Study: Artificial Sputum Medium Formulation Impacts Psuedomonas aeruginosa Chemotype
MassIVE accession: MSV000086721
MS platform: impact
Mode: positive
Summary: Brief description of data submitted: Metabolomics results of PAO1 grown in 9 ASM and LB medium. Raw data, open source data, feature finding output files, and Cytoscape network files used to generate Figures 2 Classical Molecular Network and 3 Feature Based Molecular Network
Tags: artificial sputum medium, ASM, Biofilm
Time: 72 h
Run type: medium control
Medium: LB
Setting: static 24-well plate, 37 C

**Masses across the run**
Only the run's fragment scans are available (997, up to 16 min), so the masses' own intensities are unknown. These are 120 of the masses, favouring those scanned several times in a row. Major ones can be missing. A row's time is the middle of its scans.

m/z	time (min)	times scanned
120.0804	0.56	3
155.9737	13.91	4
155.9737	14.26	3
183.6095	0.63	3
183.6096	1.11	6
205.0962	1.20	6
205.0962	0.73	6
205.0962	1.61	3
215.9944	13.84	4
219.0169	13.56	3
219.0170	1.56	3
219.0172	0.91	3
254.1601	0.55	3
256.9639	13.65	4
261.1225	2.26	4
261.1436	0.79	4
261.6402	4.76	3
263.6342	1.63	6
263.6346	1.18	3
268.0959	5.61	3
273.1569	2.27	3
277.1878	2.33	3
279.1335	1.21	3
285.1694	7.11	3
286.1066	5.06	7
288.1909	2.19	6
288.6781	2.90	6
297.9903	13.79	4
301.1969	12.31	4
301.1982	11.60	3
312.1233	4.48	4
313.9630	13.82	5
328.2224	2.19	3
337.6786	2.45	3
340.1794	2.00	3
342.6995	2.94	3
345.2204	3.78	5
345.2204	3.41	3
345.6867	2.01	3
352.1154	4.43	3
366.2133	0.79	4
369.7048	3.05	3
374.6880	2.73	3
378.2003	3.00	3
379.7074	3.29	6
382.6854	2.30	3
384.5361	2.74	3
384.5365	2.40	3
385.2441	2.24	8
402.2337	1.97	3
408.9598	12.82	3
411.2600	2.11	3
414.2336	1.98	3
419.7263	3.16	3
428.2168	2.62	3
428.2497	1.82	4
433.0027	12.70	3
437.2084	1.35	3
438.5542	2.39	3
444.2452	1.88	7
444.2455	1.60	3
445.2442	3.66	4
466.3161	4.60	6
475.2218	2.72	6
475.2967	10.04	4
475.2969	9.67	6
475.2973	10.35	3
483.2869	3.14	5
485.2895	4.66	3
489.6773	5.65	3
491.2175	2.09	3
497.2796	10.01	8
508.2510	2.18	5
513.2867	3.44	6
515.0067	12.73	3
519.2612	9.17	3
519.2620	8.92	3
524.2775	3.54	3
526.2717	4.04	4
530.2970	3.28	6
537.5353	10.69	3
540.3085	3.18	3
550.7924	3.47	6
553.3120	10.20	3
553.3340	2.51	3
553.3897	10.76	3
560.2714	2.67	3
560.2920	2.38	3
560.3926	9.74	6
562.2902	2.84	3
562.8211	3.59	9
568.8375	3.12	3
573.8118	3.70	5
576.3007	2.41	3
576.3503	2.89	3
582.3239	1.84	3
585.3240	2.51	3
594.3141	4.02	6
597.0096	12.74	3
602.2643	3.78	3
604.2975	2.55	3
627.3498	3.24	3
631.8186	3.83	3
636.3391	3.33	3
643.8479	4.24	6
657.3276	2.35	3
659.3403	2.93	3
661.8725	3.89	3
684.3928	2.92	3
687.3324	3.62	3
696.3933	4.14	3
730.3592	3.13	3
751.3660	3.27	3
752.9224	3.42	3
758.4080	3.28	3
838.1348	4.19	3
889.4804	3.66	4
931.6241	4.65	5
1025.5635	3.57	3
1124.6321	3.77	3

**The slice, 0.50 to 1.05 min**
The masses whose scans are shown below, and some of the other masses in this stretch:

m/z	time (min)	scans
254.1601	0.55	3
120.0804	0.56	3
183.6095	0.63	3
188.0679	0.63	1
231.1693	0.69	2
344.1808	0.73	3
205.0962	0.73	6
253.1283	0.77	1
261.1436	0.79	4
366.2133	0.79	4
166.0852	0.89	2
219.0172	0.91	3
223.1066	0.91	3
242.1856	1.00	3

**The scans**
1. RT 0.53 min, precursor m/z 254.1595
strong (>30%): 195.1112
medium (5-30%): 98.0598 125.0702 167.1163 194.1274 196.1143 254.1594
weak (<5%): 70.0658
[M+H]+ of C11H19N5O2; a weak lead is Verpacamide A, NC(N)=NCCCC1NC(=O)C2CCCN2C1=O or something close to it. (p = 0.59). Class: Carboxylic acids and derivatives.
Peak assignments:
98.0598: C5H8NO+
125.0702: C6H9N2O+
194.1274: C10H16N3O+ (loss of CH4N2O)
254.1594: C11H20N5O2+ (precursor)

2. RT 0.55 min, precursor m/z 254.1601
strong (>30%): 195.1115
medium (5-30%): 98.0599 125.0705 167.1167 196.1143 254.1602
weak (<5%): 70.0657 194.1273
[M+H]+ of C11H19N5O2; a weak lead is Verpacamide A, NC(N)=NCCCC1NC(=O)C2CCCN2C1=O or something close to it. (p = 0.59). Class: Carboxylic acids and derivatives.
Peak assignments:
98.0599: C5H8NO+
125.0705: C6H9N2O+
167.1167: C9H15N2O+ (loss of C2H5N3O)
194.1273: C10H16N3O+ (loss of CH4N2O)
195.1115: C10H15N2O2+ (loss of CH5N3)
254.1602: C11H20N5O2+ (precursor)

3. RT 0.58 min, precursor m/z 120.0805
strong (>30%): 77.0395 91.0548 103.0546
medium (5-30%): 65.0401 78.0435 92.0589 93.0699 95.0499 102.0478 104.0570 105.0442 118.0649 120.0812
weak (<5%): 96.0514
Ion formula C8H10N+; adduct and structure open. A better scan would help confirm this. (p = 0.98).
Peak assignments:
65.0401: C5H5+ (loss of C3H5N)
77.0395: C6H5+ (loss of C2H5N)
91.0548: C7H7+ (loss of CH3N)
93.0699: C7H9+ (loss of HCN)
103.0546: C8H7+ (loss of NH3)
120.0812: C8H10N+ (precursor)

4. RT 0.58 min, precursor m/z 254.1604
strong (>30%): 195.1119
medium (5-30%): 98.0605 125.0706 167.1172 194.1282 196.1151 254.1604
[M+H]+ of C11H19N5O2; a weak lead is Verpacamide A, NC(N)=NCCCC1NC(=O)C2CCCN2C1=O or something close to it. (p = 0.59). Class: Carboxylic acids and derivatives.
Peak assignments:
98.0605: C5H8NO+
125.0706: C6H9N2O+
167.1172: C9H15N2O+ (loss of C2H5N3O)
194.1282: C10H16N3O+ (loss of CH4N2O)
195.1119: C10H15N2O2+ (loss of CH5N3)
254.1604: C11H20N5O2+ (precursor)

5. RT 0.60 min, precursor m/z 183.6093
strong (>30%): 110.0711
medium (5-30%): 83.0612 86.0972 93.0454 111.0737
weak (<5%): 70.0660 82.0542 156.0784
No annotation.

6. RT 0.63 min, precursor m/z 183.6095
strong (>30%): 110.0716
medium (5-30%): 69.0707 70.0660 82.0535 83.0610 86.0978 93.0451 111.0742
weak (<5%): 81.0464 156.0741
No confident match or formula.

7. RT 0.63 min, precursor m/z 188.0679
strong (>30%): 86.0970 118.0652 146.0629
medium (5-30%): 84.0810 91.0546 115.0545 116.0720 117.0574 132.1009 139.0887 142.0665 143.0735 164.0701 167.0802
Ion formula probably C9H11NNaO2+. A better scan would help confirm this. Much of the strong signal is not assigned to this ion.

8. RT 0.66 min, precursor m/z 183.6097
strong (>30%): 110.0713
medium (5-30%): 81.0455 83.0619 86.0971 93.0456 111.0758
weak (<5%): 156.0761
Unassigned.

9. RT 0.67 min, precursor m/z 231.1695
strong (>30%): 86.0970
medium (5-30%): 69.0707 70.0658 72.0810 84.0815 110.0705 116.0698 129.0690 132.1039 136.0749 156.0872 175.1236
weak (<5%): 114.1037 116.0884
[M+H]+ of C11H22N2O3; a weak lead is H-Ile-Val-OH, CCC(C)C(N)C(=O)NC(C(=O)O)C(C)C or something close to it. (p = 0.54). Class: Carboxylic acids and derivatives.
Ranked candidates for C11H22N2O3 [M+H]+:
0.10 H-Ile-Val-OH, CCC(C)C(N)C(=O)NC(C(=O)O)C(C)C
0.09 Leucylvaline, CC(C)CC(N)C(=O)NC(C(=O)O)C(C)C
0.81 something else
Peak assignments:
69.0707: C5H9+
70.0658: C4H8N+
72.0810: C4H10N+
84.0815: C5H10N+
86.0970: C5H12N+
116.0698: C5H10NO2+
136.0749: C8H10NO+

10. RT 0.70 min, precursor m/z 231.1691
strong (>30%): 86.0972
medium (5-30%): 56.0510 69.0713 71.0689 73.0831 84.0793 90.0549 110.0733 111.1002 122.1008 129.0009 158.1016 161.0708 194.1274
C11H23N2O3+; most likely C11H22N2O3 as [M+H]+. No structure assigned. (p = 0.81). Class: Carboxylic acids and derivatives.
Peak assignments:
56.0510: C3H6N+
69.0713: C5H9+
84.0793: C5H10N+
86.0972: C5H12N+
90.0549: C3H8NO2+

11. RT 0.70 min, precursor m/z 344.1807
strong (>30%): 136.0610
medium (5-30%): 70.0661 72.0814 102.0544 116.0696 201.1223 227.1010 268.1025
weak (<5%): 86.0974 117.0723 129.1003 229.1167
C15H26N3O6+; most likely C15H25N3O6 as [M+H]+. No structure assigned. (p = 0.90). Class: Carboxylic acids and derivatives. A better scan would help confirm this.
Ranked candidates for C15H25N3O6 [M+H]+:
0.38 Glu-Val-Pro, CC(C)C(NC(=O)C(N)CCC(=O)O)C(=O)N1CCCC1C(=O)O
0.03 Val-Glu-Pro, CC(C)C(N)C(=O)NC(CCC(=O)O)C(=O)N1CCCC1C(=O)O
0.59 something else
Peak assignments:
70.0661: C4H8N+
72.0814: C4H10N+
86.0974: C5H12N+
102.0544: C4H8NO2+
116.0696: C5H10NO2+
136.0610: C4H10NO4+
201.1223: C9H17N2O3+
227.1010: C10H15N2O4+
229.1167: C10H17N2O4+

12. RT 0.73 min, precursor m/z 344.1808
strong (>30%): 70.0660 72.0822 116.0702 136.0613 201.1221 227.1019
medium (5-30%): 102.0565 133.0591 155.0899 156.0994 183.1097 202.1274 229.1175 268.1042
C15H26N3O6+; most likely C15H25N3O6 as [M+H]+. No structure assigned. A better scan would help confirm this. (p = 0.89).
Ranked candidates for C15H25N3O6 [M+H]+:
0.38 Glu-Val-Pro, CC(C)C(NC(=O)C(N)CCC(=O)O)C(=O)N1CCCC1C(=O)O
0.03 Val-Glu-Pro, CC(C)C(N)C(=O)NC(CCC(=O)O)C(=O)N1CCCC1C(=O)O
0.59 something else
Peak assignments:
70.0660: C4H8N+
72.0822: C4H10N+
102.0565: C4H8NO2+
116.0702: C5H10NO2+
133.0591: C4H9N2O3+
136.0613: C4H10NO4+
201.1221: C9H17N2O3+
227.1019: C10H15N2O4+
229.1175: C10H17N2O4+

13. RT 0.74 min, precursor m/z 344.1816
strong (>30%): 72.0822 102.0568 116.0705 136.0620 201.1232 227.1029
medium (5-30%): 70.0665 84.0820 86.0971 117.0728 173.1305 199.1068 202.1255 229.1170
[M+H]+ of C15H25N3O6; a weak lead is Glu-Val-Pro, CC(C)C(NC(=O)C(N)CCC(=O)O)C(=O)N1CCCC1C(=O)O or something close to it. (p = 0.53). Class: Carboxylic acids and derivatives.
Peak assignments:
70.0665: C4H8N+
72.0822: C4H10N+
84.0820: C5H10N+
86.0971: C5H12N+
116.0705: C5H10NO2+
173.1305: C13H17+
199.1068: C9H15N2O3+
201.1232: C9H17N2O3+
227.1029: C10H15N2O4+
229.1170: C10H17N2O4+

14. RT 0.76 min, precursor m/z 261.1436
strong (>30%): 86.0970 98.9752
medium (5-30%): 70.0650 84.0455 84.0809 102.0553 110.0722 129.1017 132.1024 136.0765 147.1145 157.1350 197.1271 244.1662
Ion formula probably C11H21N2O5+. (p = 0.72). Class: Carboxylic acids and derivatives.
Ranked candidates for C11H20N2O5 [M+H]+:
0.18 Glu-Leu, CC(C)CC(NC(=O)C(N)CCC(=O)O)C(=O)O
0.04 glutamylisoleucine, CCC(C)C(NC(=O)C(N)CCC(=O)O)C(=O)O
0.78 something else
Peak assignments:
70.0650: C4H8N+
84.0455: C4H6NO+
84.0809: C5H10N+
86.0970: C5H12N+
102.0553: C4H8NO2+
129.1017: C6H13N2O+
132.1024: C6H14NO2+
136.0765: C8H10NO+
157.1350: C8H17N2O+
197.1271: C10H17N2O2+ (loss of CH2O2 + H2O)

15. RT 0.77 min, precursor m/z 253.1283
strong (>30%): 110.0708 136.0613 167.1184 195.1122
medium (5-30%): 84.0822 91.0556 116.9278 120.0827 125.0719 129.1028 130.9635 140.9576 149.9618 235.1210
Formula candidates: C11H17N4O3+ 0.77. If right, neutral C11H16N4O3, [M+H]+. If C11H17N4O3+: assigned product ions: 235.1210 C11H15N4O2+, 195.1122 C10H15N2O2+, 167.1184 C9H15N2O+, 129.1028 C6H13N2O+, 125.0719 C6H9N2O+, 110.0708 C5H8N3+, 91.0556 C7H7+, 84.0822 C5H10N+.

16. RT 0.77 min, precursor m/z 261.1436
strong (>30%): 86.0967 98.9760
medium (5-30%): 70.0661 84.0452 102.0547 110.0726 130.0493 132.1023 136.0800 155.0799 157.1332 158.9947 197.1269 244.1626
Ion formula probably C11H21N2O5+. Much of the strong signal is not assigned to this ion.

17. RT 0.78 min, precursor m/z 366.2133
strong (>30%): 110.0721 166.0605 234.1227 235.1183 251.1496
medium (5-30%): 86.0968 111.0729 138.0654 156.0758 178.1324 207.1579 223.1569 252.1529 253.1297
C17H28N5O4+; most likely C17H27N5O4 as [M+H]+. No structure assigned. A better scan would help confirm this. (p = 0.93).
Ranked candidates for C17H27N5O4 [M+H]+:
0.42 CC(C)CC(N)C(=O)NC(Cc1cnc[nH]1)C(=O)N1CCCC1C(=O)O
0.10 CCC(C)C(N)C(=O)NC(Cc1cnc[nH]1)C(=O)N1CCCC1C(=O)O
0.48 something else
Peak assignments:
86.0968: C5H12N+
110.0721: C5H8N3+
138.0654: C6H8N3O+
156.0758: C6H10N3O2+
166.0605: C7H8N3O2+
178.1324: C10H16N3+
207.1579: C10H23O4+
234.1227: C12H16N3O2+
235.1183: C11H15N4O2+
251.1496: C12H19N4O2+
253.1297: C11H17N4O3+

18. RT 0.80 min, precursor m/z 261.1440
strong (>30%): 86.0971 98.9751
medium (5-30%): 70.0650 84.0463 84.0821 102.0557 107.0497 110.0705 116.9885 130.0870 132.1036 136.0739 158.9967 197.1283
Ion formula probably C11H21N2O5+. Much of the strong signal is not assigned to this ion.

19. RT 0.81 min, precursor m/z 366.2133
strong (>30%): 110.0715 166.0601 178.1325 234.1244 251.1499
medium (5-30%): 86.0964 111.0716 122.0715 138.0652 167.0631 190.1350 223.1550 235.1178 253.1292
C17H28N5O4+; most likely C17H27N5O4 as [M+H]+. No structure assigned. A better scan would help confirm this. (p = 0.92).
Ranked candidates for C17H27N5O4 [M+H]+:
0.42 CC(C)CC(N)C(=O)NC(Cc1cnc[nH]1)C(=O)N1CCCC1C(=O)O
0.10 CCC(C)C(N)C(=O)NC(Cc1cnc[nH]1)C(=O)N1CCCC1C(=O)O
0.48 something else
Peak assignments:
86.0964: C5H12N+
110.0715: C5H8N3+
122.0715: C6H8N3+
138.0652: C6H8N3O+
166.0601: C7H8N3O2+
178.1325: C10H16N3+
223.1550: C11H19N4O+
234.1244: C12H16N3O2+
235.1178: C11H15N4O2+
251.1499: C12H19N4O2+
253.1292: C11H17N4O3+

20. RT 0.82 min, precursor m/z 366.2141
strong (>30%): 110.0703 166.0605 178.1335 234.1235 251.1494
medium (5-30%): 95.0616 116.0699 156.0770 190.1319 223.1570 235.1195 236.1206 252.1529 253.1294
C17H28N5O4+; most likely C17H27N5O4 as [M+H]+. No structure assigned. A better scan would help confirm this. (p = 0.89).
Ranked candidates for C17H27N5O4 [M+H]+:
0.38 CC(C)CC(N)C(=O)NC(Cc1cnc[nH]1)C(=O)N1CCCC1C(=O)O
0.09 CCC(C)C(N)C(=O)NC(Cc1cnc[nH]1)C(=O)N1CCCC1C(=O)O
0.53 something else
Peak assignments:
95.0616: C5H7N2+
110.0703: C5H8N3+
116.0699: C5H10NO2+
156.0770: C6H10N3O2+
166.0605: C7H8N3O2+
178.1335: C10H16N3+
190.1319: C11H16N3+
234.1235: C12H16N3O2+
235.1195: C11H15N4O2+
251.1494: C12H19N4O2+
253.1294: C11H17N4O3+

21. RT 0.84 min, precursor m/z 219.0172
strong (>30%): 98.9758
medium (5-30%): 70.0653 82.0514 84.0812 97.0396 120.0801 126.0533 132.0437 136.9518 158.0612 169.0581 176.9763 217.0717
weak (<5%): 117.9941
Reads as inorganic or metal-containing ion. A better scan would help confirm this. (p = 0.78)

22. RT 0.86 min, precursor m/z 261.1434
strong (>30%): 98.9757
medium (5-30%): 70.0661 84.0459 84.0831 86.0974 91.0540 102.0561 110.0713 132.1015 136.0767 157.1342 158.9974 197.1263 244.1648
Ion formula probably C11H21N2O5+. Much of the strong signal is not assigned to this ion.

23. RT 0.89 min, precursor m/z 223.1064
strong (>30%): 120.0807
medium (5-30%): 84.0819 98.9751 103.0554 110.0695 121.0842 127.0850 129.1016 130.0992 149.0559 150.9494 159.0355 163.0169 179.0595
C11H15N2O3+; most likely C11H14N2O3 as [M+H]+. No structure assigned. (p = 0.84). Class: Carboxylic acids and derivatives.
Ranked candidates for C11H14N2O3 [M+H]+:
0.26 Glycyl-phenylalanine, NCC(=O)NC(Cc1ccccc1)C(=O)O
0.74 something else
Peak assignments:
84.0819: C5H10N+
103.0554: C8H7+
120.0807: C8H10N+
127.0850: C6H11N2O+ (loss of C5H4O2)

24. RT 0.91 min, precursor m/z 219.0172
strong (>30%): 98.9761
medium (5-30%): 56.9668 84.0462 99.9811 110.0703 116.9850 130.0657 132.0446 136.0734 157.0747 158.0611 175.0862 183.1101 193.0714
Reads as inorganic or metal-containing ion. A better scan would help confirm this. (p = 0.78)

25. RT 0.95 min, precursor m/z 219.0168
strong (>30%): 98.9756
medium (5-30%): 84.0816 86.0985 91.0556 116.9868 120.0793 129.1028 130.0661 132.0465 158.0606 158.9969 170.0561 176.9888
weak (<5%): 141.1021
Reads as inorganic or metal-containing ion. A better scan would help confirm this. (p = 0.78)

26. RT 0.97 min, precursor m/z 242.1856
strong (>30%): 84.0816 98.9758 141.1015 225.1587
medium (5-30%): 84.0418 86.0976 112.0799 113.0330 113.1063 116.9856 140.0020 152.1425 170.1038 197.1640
Mass differences fit NH3 to 225.1587, CH3NO to 197.1640. By mass alone: 113.1063 C6H13N2+, 113.0330 C4H5N2O2+, 86.0976 C5H12N+, 84.0816 C5H10N+. Often a marker: 86.0976 (leucine or isoleucine immonium), 84.0816 (lysine or pipecolate immonium); isomers are possible.

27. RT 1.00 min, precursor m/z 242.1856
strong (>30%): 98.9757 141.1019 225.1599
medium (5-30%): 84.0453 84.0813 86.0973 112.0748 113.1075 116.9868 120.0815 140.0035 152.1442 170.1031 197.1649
Mass differences fit NH3 to 225.1599, CH3NO to 197.1649. By mass alone: 152.1442 C10H18N+, 113.1075 C6H13N2+, 86.0973 C5H12N+, 84.0813 C5H10N+, 84.0453 C4H6NO+. Often a marker: 86.0973 (leucine or isoleucine immonium), 84.0813 (lysine or pipecolate immonium); isomers are possible.

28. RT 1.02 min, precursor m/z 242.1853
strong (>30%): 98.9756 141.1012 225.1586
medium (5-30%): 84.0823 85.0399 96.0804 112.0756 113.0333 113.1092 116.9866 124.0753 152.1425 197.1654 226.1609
Mass differences fit NH3 to 225.1586, CH3NO to 197.1654. By mass alone: 113.0333 C4H5N2O2+, 85.0399 C3H5N2O+.

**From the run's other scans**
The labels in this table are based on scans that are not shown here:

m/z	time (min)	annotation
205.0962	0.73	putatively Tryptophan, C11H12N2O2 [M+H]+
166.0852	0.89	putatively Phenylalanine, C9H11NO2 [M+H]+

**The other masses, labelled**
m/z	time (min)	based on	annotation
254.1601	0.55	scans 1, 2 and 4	tentatively Verpacamide A or an isomer, C11H19N5O2 [M+H]+
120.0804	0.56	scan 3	probably C8H10N+
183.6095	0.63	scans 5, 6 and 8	not assigned
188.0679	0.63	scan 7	tentatively C9H11NNaO2+ (the spectrum may be mixed)
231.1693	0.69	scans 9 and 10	tentatively H-Ile-Val-OH or an isomer, C11H22N2O3 [M+H]+
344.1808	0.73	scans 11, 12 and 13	tentatively Glu-Val-Pro or an isomer, C15H25N3O6 [M+H]+
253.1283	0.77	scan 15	not assigned
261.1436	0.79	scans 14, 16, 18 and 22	tentatively C11H21N2O5+
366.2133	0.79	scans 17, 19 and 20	probably C17H27N5O4 [M+H]+
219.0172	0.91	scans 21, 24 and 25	probably an inorganic or metal-containing ion
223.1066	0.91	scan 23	probably C11H14N2O3 [M+H]+
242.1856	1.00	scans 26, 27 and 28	not assigned